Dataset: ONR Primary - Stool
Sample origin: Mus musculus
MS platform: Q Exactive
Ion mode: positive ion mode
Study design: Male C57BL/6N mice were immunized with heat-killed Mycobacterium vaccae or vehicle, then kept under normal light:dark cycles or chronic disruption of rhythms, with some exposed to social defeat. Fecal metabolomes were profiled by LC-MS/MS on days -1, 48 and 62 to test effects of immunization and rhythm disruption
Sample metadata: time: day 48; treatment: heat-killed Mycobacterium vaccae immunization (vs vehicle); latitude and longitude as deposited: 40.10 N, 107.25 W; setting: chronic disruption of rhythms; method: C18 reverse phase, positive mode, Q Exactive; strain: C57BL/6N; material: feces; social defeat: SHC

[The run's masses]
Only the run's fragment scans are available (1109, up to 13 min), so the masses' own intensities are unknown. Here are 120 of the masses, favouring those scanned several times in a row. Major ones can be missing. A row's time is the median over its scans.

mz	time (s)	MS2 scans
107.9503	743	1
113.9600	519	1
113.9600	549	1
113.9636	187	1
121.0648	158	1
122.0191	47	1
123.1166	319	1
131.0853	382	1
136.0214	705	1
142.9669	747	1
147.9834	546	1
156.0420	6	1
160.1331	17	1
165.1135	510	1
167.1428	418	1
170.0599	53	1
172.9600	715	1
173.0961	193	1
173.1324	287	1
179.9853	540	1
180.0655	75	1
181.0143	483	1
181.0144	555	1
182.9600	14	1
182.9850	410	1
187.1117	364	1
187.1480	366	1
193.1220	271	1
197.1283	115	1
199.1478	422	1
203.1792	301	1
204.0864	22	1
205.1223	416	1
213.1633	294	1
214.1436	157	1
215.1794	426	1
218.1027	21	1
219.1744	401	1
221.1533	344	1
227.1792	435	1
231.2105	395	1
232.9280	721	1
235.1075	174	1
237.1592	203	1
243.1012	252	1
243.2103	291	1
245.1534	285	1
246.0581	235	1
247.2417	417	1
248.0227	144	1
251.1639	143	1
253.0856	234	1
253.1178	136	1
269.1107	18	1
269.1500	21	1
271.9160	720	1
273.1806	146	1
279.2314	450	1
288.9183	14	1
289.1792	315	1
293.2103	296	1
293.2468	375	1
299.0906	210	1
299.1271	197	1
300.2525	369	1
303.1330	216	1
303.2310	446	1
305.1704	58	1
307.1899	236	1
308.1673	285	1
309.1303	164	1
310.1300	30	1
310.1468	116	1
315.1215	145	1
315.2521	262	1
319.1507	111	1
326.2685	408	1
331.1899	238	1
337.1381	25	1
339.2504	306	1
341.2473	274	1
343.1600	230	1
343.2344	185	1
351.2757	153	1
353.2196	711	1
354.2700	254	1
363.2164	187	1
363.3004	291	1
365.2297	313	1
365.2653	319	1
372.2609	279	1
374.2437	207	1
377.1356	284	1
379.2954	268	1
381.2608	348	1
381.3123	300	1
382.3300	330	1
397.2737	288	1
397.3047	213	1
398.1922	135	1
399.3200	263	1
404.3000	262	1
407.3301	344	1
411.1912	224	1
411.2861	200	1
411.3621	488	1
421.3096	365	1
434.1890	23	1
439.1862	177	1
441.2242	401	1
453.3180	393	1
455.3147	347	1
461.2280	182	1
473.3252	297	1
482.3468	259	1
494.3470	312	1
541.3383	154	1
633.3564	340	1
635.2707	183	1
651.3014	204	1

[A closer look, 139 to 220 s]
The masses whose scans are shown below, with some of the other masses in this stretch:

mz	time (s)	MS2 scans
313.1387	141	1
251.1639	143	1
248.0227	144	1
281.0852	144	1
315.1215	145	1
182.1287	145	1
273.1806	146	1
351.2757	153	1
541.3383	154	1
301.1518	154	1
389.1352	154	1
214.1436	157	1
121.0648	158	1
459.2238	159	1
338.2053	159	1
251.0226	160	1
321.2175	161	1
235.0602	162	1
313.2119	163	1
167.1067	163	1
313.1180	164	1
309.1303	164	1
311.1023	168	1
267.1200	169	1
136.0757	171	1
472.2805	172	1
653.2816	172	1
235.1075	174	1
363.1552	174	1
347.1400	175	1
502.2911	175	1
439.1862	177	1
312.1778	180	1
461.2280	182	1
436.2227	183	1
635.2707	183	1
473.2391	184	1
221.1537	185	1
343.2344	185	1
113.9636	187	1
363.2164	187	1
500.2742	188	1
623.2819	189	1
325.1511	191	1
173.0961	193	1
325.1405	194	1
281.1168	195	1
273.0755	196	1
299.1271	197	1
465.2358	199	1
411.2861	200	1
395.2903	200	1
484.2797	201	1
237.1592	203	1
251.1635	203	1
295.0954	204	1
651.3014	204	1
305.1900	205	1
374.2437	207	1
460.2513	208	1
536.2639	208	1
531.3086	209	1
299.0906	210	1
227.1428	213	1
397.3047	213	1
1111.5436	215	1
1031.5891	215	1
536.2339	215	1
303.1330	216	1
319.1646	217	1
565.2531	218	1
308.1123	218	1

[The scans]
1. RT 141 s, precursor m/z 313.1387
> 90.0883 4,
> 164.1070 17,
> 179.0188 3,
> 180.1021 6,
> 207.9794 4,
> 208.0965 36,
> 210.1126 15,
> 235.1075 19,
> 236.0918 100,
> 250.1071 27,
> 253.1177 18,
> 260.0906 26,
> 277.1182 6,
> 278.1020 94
The ion is C14H21N2O6+. Confidence 0.99. Class: Carboxylic acids and derivatives.
Peaks:
  278.1020 = C14H16NO5+ (H2O + NH3 lost)
  277.1182 = C14H17N2O4+ (2 H2O lost)
  260.0906 = C14H14NO4+ (2 H2O + NH3 lost)
  253.1177 = C12H17N2O4+ (C2H4O2 lost)
  250.1071 = C13H16NO4+ (CH5NO2 lost)
  236.0918 = C12H14NO4+ (C2H7NO2 lost)
  235.1075 = C12H15N2O3+ (C2H6O3 lost)
  210.1126 = C11H16NO3+
  208.0965 = C11H14NO3+
  180.1021 = C10H14NO2+
  164.1070 = C10H14NO+

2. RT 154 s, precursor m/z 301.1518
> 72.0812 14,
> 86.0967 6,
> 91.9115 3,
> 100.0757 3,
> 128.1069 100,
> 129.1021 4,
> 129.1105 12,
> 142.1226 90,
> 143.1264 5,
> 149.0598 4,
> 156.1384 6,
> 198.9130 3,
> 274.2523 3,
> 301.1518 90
Likely formula C15H22N2O3 ([M+Na]+, ion C15H22N2NaO3+). A better scan would help confirm this. Confidence 0.75.
Peaks:
  301.1518 = precursor
  156.1384 = C9H18NO+
  149.0598 = C9H9O2+
  142.1226 = C8H16NO+
  129.1021 = C6H13N2O+
  128.1069 = C7H14NO+
  86.0967 = C5H12N+
  72.0812 = C4H10N+
Ranked candidates for C15H22N2O3 [M+Na]+:
  H-Leu-Phe-OH, CC(C)CC(N)C(=O)NC(Cc1ccccc1)C(=O)O (5%)
  H-Ile-Phe, CCC(C)C(N)C(=O)NC(Cc1ccccc1)C(=O)O (4%)
  Phenylalanylisoleucine, CCC(C)C(NC(=O)C(N)Cc1ccccc1)C(=O)O (4%)
  H-Phe-Leu-OH, CC(C)CC(NC(=O)C(N)Cc1ccccc1)C(=O)O (3%)
  other (84%)

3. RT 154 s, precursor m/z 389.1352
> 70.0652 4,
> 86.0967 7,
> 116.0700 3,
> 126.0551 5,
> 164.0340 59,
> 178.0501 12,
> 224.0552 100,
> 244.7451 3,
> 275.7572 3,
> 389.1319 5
Likely formula C19H20N2O7 ([M+H]+, ion C19H21N2O7+). Confidence 0.93. Class: Carboxylic acids and derivatives.
Peaks:
  389.1319 = precursor
  224.0552 = C10H10NO5+
  178.0501 = C9H8NO3+
  164.0340 = C8H6NO3+
  126.0551 = C6H8NO2+
  86.0967 = C5H12N+

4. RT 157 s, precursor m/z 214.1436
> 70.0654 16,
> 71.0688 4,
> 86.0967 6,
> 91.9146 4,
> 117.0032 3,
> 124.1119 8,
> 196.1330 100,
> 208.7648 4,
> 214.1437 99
The ion is C11H20NO3+. Confidence 0.99.
Peaks:
  214.1437 = precursor
  196.1330 = C11H18NO2+ (H2O lost)
  124.1119 = C8H14N+ (C3H6O3 lost)
  86.0967 = C5H12N+
  70.0654 = C4H8N+

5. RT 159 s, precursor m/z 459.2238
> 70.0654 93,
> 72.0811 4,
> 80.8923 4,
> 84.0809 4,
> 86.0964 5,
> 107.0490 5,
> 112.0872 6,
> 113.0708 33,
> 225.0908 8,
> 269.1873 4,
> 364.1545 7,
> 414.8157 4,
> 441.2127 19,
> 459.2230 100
Neutral losses: H2O to 441.2127. Formula candidates: C23H31N4O6+, score 0.59. Top candidate: [M+H]+ of C23H30N4O6. If C23H31N4O6+: assigned product ions: 441.2127 C23H29N4O5+, 364.1545 C22H22NO4+, 269.1873 C14H25N2O3+, 225.0908 C15H13O2+, 113.0708 C5H9N2O+, 112.0872 C5H10N3+, 107.0490 C7H7O+, 86.0964 C5H12N+, 84.0809 C5H10N+, 72.0811 C4H10N+, 70.0654 C4H8N+. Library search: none.

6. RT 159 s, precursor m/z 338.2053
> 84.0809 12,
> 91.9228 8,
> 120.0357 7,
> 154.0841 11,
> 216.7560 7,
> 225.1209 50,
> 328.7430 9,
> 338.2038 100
Likely formula C15H29N3O4 ([M+Na]+, ion C15H29N3NaO4+). A better scan would help confirm this. Confidence 0.88.
Peaks:
  338.2038 = precursor
  225.1209 = C9H18N2NaO3+
  154.0841 = C6H13NNaO2+
  84.0809 = C5H10N+

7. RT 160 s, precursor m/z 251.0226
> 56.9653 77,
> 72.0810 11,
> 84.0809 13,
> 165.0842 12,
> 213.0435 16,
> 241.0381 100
Reads as calcium adduct ion (CaC10H11O5+). Confidence 0.58.

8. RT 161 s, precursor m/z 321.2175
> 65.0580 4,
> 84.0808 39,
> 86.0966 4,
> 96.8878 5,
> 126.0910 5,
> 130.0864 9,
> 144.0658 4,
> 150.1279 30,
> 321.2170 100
Formula candidates: C18H29N2O3+, score 0.74. Top candidate: [M+H]+ of C18H28N2O3. If C18H29N2O3+: fragment formulas: 150.1279 C10H16N+, 144.0658 C6H10NO3+, 130.0864 C6H12NO2+, 126.0910 C7H12NO+, 86.0966 C5H12N+, 84.0808 C5H10N+. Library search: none.

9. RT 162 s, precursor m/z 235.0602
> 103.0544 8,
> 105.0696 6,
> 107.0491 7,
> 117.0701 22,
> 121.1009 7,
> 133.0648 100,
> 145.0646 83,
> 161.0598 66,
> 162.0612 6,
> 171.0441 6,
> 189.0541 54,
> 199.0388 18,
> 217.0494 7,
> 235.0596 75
Likely formula C12H10O5 ([M+H]+, ion C12H11O5+). Confidence 0.85.
Peaks:
  235.0596 = precursor
  217.0494 = C12H9O4+ (H2O lost)
  199.0388 = C12H7O3+ (2 H2O lost)
  189.0541 = C11H9O3+ (CH2O2 lost)
  171.0441 = C11H7O2+ (CH2O2 + H2O lost)
  161.0598 = C10H9O2+ (C2H2O3 lost)
  145.0646 = C10H9O+ (C2H2O4 lost)
  133.0648 = C9H9O+
  117.0701 = C9H9+
  107.0491 = C7H7O+
  105.0696 = C8H9+
  103.0544 = C8H7+

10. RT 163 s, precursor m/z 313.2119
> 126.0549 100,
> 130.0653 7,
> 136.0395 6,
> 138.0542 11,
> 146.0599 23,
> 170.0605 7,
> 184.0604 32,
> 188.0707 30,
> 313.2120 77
Small ions: 126.0549 C6H8NO2+. Formula: undetermined. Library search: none.

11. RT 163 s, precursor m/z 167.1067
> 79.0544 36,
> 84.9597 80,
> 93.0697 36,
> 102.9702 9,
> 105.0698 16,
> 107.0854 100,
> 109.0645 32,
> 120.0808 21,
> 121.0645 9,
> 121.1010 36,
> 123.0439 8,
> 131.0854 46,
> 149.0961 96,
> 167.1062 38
Neutral losses: H2O to 149.0961, 2 H2O to 131.0854, CH2O2 to 121.1010, C2H4O2 to 107.0854. Small ions: 149.0961 C10H13O+, 123.0439 C7H7O2+, 121.1010 C9H13+, 120.0808 C8H10N+, 107.0854 C8H11+, 105.0698 C8H9+, 93.0697 C7H9+, 79.0544 C6H7+. Commonly read as 120.0808 (phenylalanine immonium), though other structures fit. Formula: undetermined. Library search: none.

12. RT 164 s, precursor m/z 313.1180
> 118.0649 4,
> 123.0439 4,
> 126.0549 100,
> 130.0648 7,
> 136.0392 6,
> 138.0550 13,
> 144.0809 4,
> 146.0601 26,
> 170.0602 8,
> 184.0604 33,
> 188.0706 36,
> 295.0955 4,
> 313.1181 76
[M+H]+ of C17H16N2O4; best candidate, uncertain: Calipyridone C, Cc1cc(O)cc(=O)n1C(Cc1c[nH]c2ccccc12)C(=O)O. Confidence 0.52.
Peaks:
  313.1181 = precursor
  188.0706 = C11H10NO2+
  184.0604 = C8H10NO4+
  170.0602 = C11H8NO+
  146.0601 = C9H8NO+
  144.0809 = C10H10N+
  138.0550 = C7H8NO2+
  136.0392 = C7H6NO2+
  130.0648 = C9H8N+
  126.0549 = C6H8NO2+
  118.0649 = C8H8N+
Ranked candidates for C17H16N2O4 [M+H]+:
  Calipyridone C, Cc1cc(O)cc(=O)n1C(Cc1c[nH]c2ccccc12)C(=O)O (52%)
  other (48%)

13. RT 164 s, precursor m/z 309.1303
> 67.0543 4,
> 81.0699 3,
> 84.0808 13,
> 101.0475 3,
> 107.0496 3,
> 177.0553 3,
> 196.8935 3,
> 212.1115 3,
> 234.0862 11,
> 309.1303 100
Small ions: 107.0496 C7H7O+, 84.0808 C5H10N+, 81.0699 C6H9+, 67.0543 C5H7+. Commonly read as 84.0808 (lysine or pipecolate immonium), though other structures fit. Formula: undetermined. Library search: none.

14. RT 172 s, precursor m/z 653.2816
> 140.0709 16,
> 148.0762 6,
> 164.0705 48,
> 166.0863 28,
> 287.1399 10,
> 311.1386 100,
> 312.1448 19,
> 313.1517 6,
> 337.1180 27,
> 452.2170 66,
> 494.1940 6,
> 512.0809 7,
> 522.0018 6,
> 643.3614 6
Best formula C36H39F3N2O6 as [M+H]+; not identified further.
Peaks:
  494.1940 = C29H27F3NO3+
  166.0863 = C9H12NO2+
  164.0705 = C9H10NO2+

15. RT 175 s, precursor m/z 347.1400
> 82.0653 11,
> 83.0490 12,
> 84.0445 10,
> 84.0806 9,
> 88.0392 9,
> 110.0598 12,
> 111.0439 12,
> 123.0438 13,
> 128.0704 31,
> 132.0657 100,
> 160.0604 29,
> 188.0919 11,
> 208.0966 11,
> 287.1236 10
Small ions: 132.0657 C5H10NO3+, 111.0439 C6H7O2+, 88.0392 C3H6NO2+, 84.0806 C5H10N+, 84.0445 C4H6NO+, 83.0490 C5H7O+, 82.0653 C5H8N+. Formula: undetermined. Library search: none.

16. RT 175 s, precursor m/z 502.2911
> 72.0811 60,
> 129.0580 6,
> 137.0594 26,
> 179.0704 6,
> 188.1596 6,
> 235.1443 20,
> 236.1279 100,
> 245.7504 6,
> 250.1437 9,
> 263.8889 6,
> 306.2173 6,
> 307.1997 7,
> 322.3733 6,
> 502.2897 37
Likely formula C27H39N3O6 ([M+H]+, ion C27H40N3O6+). Confidence 0.95. Class: Phenols.
Peaks:
  502.2897 = precursor
  306.2173 = C17H28N3O2+
  250.1437 = C14H20NO3+
  236.1279 = C13H18NO3+
  235.1443 = C13H19N2O2+
  179.0704 = C10H11O3+
  137.0594 = C8H9O2+
  72.0811 = C4H10N+
Ranked candidates for C27H39N3O6 [M+H]+:
  COc1cc(CCC(=O)NCCCCNCCCNC(=O)CCc2ccc(O)c(OC)c2)ccc1O (in silico) (16%)
  COc1ccc(CCC(=O)NCCCCNCCCNC(=O)CCc2ccc(OC)c(O)c2)cc1O (in silico) (3%)
  other (81%)

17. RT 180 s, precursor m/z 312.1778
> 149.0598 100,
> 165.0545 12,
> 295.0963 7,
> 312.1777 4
Formula candidates: C14H25F3NO3+, score 0.13. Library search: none.

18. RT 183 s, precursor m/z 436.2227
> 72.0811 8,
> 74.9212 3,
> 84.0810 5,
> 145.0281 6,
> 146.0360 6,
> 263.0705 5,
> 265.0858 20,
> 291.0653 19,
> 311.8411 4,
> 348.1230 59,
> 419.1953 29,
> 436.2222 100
Likely formula C25H29N3O4 ([M+H]+, ion C25H30N3O4+). Confidence 0.97.
Peaks:
  436.2222 = precursor
  419.1953 = C25H27N2O4+ (NH3 lost)
  348.1230 = C21H18NO4+ (C4H12N2 lost)
  291.0653 = C18H11O4+
  265.0858 = C17H13O3+
  263.0705 = C17H11O3+
  146.0360 = C9H6O2+•
  145.0281 = C9H5O2+
  84.0810 = C5H10N+
  72.0811 = C4H10N+
Ranked candidates for C25H29N3O4 [M+H]+:
  Cadabicine, O=C1C=Cc2ccc(O)c(c2)Oc2ccc(cc2)C=CC(=O)NCCCNCCCCN1 (22%)
  O=C1C=Cc2ccc(cc2)Oc2cc(ccc2O)C=CC(=O)NCCCNCCCCN1 (in silico) (6%)
  other (72%)

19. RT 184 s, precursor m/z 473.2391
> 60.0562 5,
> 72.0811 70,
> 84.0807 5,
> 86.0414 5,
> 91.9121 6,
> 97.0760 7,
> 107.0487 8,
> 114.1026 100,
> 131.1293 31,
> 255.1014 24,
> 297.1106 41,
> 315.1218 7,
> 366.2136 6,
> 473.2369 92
Likely formula C24H32N4O6 ([M+H]+, ion C24H33N4O6+). Confidence 0.92.
Peaks:
  473.2369 = precursor
  315.1218 = C18H19O5+
  297.1106 = C16H15N3O3+•
  255.1014 = C16H15O3+
  131.1293 = C5H15N4+
  114.1026 = C5H12N3+
  107.0487 = C7H7O+
  97.0760 = C5H9N2+
  84.0807 = C5H10N+
  72.0811 = C4H10N+

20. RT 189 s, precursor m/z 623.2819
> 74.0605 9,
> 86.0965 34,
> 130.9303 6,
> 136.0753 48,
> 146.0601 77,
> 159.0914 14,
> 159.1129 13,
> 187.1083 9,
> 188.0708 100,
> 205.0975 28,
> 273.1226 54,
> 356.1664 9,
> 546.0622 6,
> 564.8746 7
Best ion formula, uncertain: C31H39N6O8+. Confidence 0.76.
Peaks:
  273.1226 = C15H17N2O3+
  205.0975 = C11H13N2O2+
  188.0708 = C11H10NO2+
  187.1083 = C8H15N2O3+
  159.1129 = C7H15N2O2+
  159.0914 = C10H11N2+
  146.0601 = C9H8NO+
  136.0753 = C8H10NO+
  86.0965 = C5H12N+
  74.0605 = C3H8NO+

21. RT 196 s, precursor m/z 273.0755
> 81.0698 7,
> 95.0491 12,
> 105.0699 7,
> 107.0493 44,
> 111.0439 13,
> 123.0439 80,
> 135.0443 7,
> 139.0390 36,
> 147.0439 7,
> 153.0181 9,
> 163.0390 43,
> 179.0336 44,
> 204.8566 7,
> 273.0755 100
Likely formula C15H12O5 ([M+H]+, ion C15H13O5+). Confidence 0.96. Class: Isoflavonoids.
Peaks:
  273.0755 = precursor
  179.0336 = C9H7O4+ (C6H6O lost)
  163.0390 = C9H7O3+
  153.0181 = C7H5O4+
  147.0439 = C9H7O2+
  139.0390 = C7H7O3+
  135.0443 = C8H7O2+
  123.0439 = C7H7O2+
  111.0439 = C6H7O2+
  107.0493 = C7H7O+
  105.0699 = C8H9+
  95.0491 = C6H7O+
Ranked candidates for C15H12O5 [M+H]+:
  6-Hydroxydihydrodaidzein, O=C1c2cc(O)c(O)cc2OCC1c1ccc(O)cc1 (22%)
  BIDD:ER0071, O=C1c2c(O)cc(O)cc2OCC1c1ccc(O)cc1 (8%)
  7,8-dihydroxy-3-(4-hydroxyphenyl)-3,4-dihydrochromen-2-one, O=C1Oc2c(ccc(O)c2O)CC1c1ccc(O)cc1 (5%)
  2-[(4-hydroxyphenyl)methyl]-1-benzofuran-3,6,7-triol, Oc1ccc(Cc2oc3c(O)c(O)ccc3c2O)cc1 (4%)
  8-Hydroxydihydrodaidzein, O=C1c2ccc(O)c(O)c2OCC1c1ccc(O)cc1 (3%)
  other (58%)

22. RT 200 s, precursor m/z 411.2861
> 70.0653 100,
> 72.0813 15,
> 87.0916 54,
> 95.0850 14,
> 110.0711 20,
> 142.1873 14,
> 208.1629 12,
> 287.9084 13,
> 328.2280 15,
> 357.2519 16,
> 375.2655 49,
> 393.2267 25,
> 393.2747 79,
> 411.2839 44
Likely formula C22H38N2O5 ([M+H]+, ion C22H39N2O5+). Confidence 0.78.
Peaks:
  411.2839 = precursor
  393.2747 = C22H37N2O4+ (H2O lost)
  375.2655 = C22H35N2O3+ (2 H2O lost)
  357.2519 = C22H33N2O2+ (3 H2O lost)
  328.2280 = C21H30NO2+
  95.0850 = C7H11+
  87.0916 = C4H11N2+
  72.0813 = C4H10N+
  70.0653 = C4H8N+

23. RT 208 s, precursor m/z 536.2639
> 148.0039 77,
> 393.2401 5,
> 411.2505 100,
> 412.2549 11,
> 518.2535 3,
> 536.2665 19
[M+Na]+ of C26H43NO7S; probably CC(CCC(=O)NCCS(=O)(=O)O)C1CCC2C3C(O)CC4CC(=O)CCC4(C)C3CC(O)C12C or a near isomer. Confidence 0.79. Class: Steroids and steroid derivatives.
Peaks:
  536.2665 = precursor
  411.2505 = C24H36NaO4+
Ranked candidates for C26H43NO7S [M+Na]+:
  CC(CCC(=O)NCCS(=O)(=O)O)C1CCC2C3C(O)CC4CC(=O)CCC4(C)C3CC(O)C12C (29%)
  other (71%)

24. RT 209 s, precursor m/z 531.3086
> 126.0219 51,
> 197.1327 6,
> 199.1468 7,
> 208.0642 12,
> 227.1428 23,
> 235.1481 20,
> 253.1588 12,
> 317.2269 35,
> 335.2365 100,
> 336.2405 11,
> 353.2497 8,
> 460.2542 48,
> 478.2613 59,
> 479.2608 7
Appears at about the same time as scan 23, and the two masses fit one molecule, C26H43NO7S, as [M+Na]+ there and [M+NH4]+ here. So this ion is probably C26H47N2O7S+.
Peaks:
  478.2613 = C26H40NO5S+ (2 H2O + NH3 lost)
  353.2497 = C21H37O2S+
  227.1428 = C16H19O+
  208.0642 = C7H14NO4S+
  197.1327 = C15H17+
  126.0219 = C2H8NO3S+
Ranked candidates for C26H43NO7S [M+NH4]+:
  7-oxo-taurodeoxycholate, CC(CCC(=O)NCCS(=O)(=O)O)C1CCC2C3C(=O)CC4CC(O)CCC4(C)C3CC(O)C12C (44%)
  other (56%)

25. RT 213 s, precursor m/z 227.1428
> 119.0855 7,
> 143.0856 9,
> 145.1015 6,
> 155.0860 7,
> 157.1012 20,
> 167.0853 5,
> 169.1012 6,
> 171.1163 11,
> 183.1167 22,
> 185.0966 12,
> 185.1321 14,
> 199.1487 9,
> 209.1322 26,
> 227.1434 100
The ion is C16H19O+. Confidence 1.00.
Peaks:
  227.1434 = precursor
  209.1322 = C16H17+ (H2O lost)
  199.1487 = C15H19+ (CO lost)
  185.1321 = C14H17+ (C2H2O lost)
  185.0966 = C13H13O+ (C3H6 lost)
  183.1167 = C14H15+ (C2H4O lost)
  171.1163 = C13H15+ (C3H4O lost)
  169.1012 = C13H13+ (C3H6O lost)
  167.0853 = C13H11+ (C3H8O lost)
  157.1012 = C12H13+ (C4H6O lost)
  155.0860 = C12H11+ (C4H8O lost)
  145.1015 = C11H13+ (C5H6O lost)
  143.0856 = C11H11+ (C5H8O lost)
  119.0855 = C9H11+

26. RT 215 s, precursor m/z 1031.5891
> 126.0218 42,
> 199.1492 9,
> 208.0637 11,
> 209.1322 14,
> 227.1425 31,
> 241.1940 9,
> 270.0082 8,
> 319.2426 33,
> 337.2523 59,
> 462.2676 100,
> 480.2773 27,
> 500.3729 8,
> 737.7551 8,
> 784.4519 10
The ion is C52H91N2O14S2+. Confidence 1.00. Class: Steroids and steroid derivatives.
Peaks:
  500.3729 = C31H50NO4+
  270.0082 = C6H8NO11+
  241.1940 = C18H25+
  227.1425 = C16H19O+
  208.0637 = C7H14NO4S+
  126.0218 = C2H8NO3S+

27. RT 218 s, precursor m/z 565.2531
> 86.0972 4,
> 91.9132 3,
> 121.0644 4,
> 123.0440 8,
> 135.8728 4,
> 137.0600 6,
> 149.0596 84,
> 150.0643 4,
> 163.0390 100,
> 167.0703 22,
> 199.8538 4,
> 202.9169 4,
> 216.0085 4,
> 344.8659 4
Small ions: 123.0440 C7H7O2+. Formula candidates: C31H37N2O8+, score 0.17. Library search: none.

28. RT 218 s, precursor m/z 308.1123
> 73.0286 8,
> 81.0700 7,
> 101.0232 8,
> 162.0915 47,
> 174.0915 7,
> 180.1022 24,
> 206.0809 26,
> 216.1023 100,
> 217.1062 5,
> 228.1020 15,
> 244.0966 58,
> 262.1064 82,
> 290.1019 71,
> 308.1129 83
Likely formula C15H17NO6 ([M+H]+, ion C15H18NO6+). Confidence 0.85.
Peaks:
  308.1129 = precursor
  290.1019 = C15H16NO5+ (H2O lost)
  262.1064 = C14H16NO4+ (CH2O2 lost)
  244.0966 = C14H14NO3+ (CH2O2 + H2O lost)
  228.1020 = C14H14NO2+ (CH4O4 lost)
  216.1023 = C13H14NO2+ (C2H4O4 lost)
  206.0809 = C11H12NO3+
  180.1022 = C10H14NO2+
  174.0915 = C11H12NO+
  162.0915 = C10H12NO+
  101.0232 = C4H5O3+
  81.0700 = C6H9+
  73.0286 = C3H5O2+

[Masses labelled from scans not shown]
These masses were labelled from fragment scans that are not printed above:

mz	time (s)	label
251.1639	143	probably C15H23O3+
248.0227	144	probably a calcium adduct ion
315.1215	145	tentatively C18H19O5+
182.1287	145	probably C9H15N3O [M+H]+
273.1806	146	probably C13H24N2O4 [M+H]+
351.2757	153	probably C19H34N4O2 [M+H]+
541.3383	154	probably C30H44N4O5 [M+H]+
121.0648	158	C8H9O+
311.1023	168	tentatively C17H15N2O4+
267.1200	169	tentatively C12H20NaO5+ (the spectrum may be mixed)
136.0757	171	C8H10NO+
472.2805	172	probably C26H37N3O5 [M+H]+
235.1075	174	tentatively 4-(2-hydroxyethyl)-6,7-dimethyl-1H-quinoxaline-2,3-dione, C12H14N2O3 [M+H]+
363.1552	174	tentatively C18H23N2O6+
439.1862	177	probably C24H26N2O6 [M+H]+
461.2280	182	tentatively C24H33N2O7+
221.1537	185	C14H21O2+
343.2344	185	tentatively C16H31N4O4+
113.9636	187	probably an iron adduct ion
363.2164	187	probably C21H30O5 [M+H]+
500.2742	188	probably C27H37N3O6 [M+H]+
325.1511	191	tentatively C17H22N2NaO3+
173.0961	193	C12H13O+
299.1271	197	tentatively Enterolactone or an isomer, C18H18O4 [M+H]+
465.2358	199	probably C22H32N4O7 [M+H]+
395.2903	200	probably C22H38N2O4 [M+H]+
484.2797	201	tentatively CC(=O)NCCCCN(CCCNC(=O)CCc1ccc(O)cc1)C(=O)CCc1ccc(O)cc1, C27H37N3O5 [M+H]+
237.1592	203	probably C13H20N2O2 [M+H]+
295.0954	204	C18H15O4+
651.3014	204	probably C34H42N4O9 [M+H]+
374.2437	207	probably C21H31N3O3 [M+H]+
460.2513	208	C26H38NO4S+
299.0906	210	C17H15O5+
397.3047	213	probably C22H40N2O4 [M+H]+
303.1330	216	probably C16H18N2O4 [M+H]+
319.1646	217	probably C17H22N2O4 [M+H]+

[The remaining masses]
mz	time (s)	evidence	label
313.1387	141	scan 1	C14H21N2O6+
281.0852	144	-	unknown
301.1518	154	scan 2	probably C15H22N2O3 [M+Na]+
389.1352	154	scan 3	probably C19H20N2O7 [M+H]+
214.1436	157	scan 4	C11H20NO3+
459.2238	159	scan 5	unknown
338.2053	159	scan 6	probably C15H29N3O4 [M+Na]+
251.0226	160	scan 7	probably a calcium adduct ion
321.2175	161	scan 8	unknown
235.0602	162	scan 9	probably C12H10O5 [M+H]+
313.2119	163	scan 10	unknown
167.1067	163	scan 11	unknown
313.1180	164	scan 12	tentatively Calipyridone C, C17H16N2O4 [M+H]+
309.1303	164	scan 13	unknown
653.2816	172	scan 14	probably C36H39F3N2O6 [M+H]+
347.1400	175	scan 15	unknown
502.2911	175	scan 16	probably C27H39N3O6 [M+H]+
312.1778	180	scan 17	unknown
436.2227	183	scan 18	probably C25H29N3O4 [M+H]+
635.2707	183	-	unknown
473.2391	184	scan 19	probably C24H32N4O6 [M+H]+
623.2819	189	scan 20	tentatively C31H39N6O8+
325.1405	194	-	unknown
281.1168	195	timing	probably [M+H-H2O]+ of the molecule that gives 299.1271 (tentatively Enterolactone or an isomer)
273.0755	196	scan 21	probably C15H12O5 [M+H]+
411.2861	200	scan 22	probably C22H38N2O5 [M+H]+
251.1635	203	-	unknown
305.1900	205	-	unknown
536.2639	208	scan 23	likely CC(CCC(=O)NCCS(=O)(=O)O)C1CCC2C3C(O)CC4CC(=O)CCC4(C)C3CC(O)C12C or an isomer, C26H43NO7S [M+Na]+
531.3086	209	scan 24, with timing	probably [M+NH4]+ of the molecule that gives 536.2639 (C26H43NO7S)
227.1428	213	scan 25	C16H19O+
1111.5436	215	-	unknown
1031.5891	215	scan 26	C52H91N2O14S2+
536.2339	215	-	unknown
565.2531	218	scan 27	unknown
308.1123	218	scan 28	probably C15H17NO6 [M+H]+

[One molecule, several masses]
- At 197 s, 2 masses probably come from one molecule, tentatively Enterolactone or an isomer (C18H18O4): 299.1271 [M+H]+ and 281.1168 [M+H-H2O]+.
- At 208 s, 2 masses probably come from one molecule, likely CC(CCC(=O)NCCS(=O)(=O)O)C1CCC2C3C(O)CC4CC(=O)CCC4(C)C3CC(O)C12C or an isomer (C26H43NO7S): 536.2639 [M+Na]+ and 531.3086 [M+NH4]+.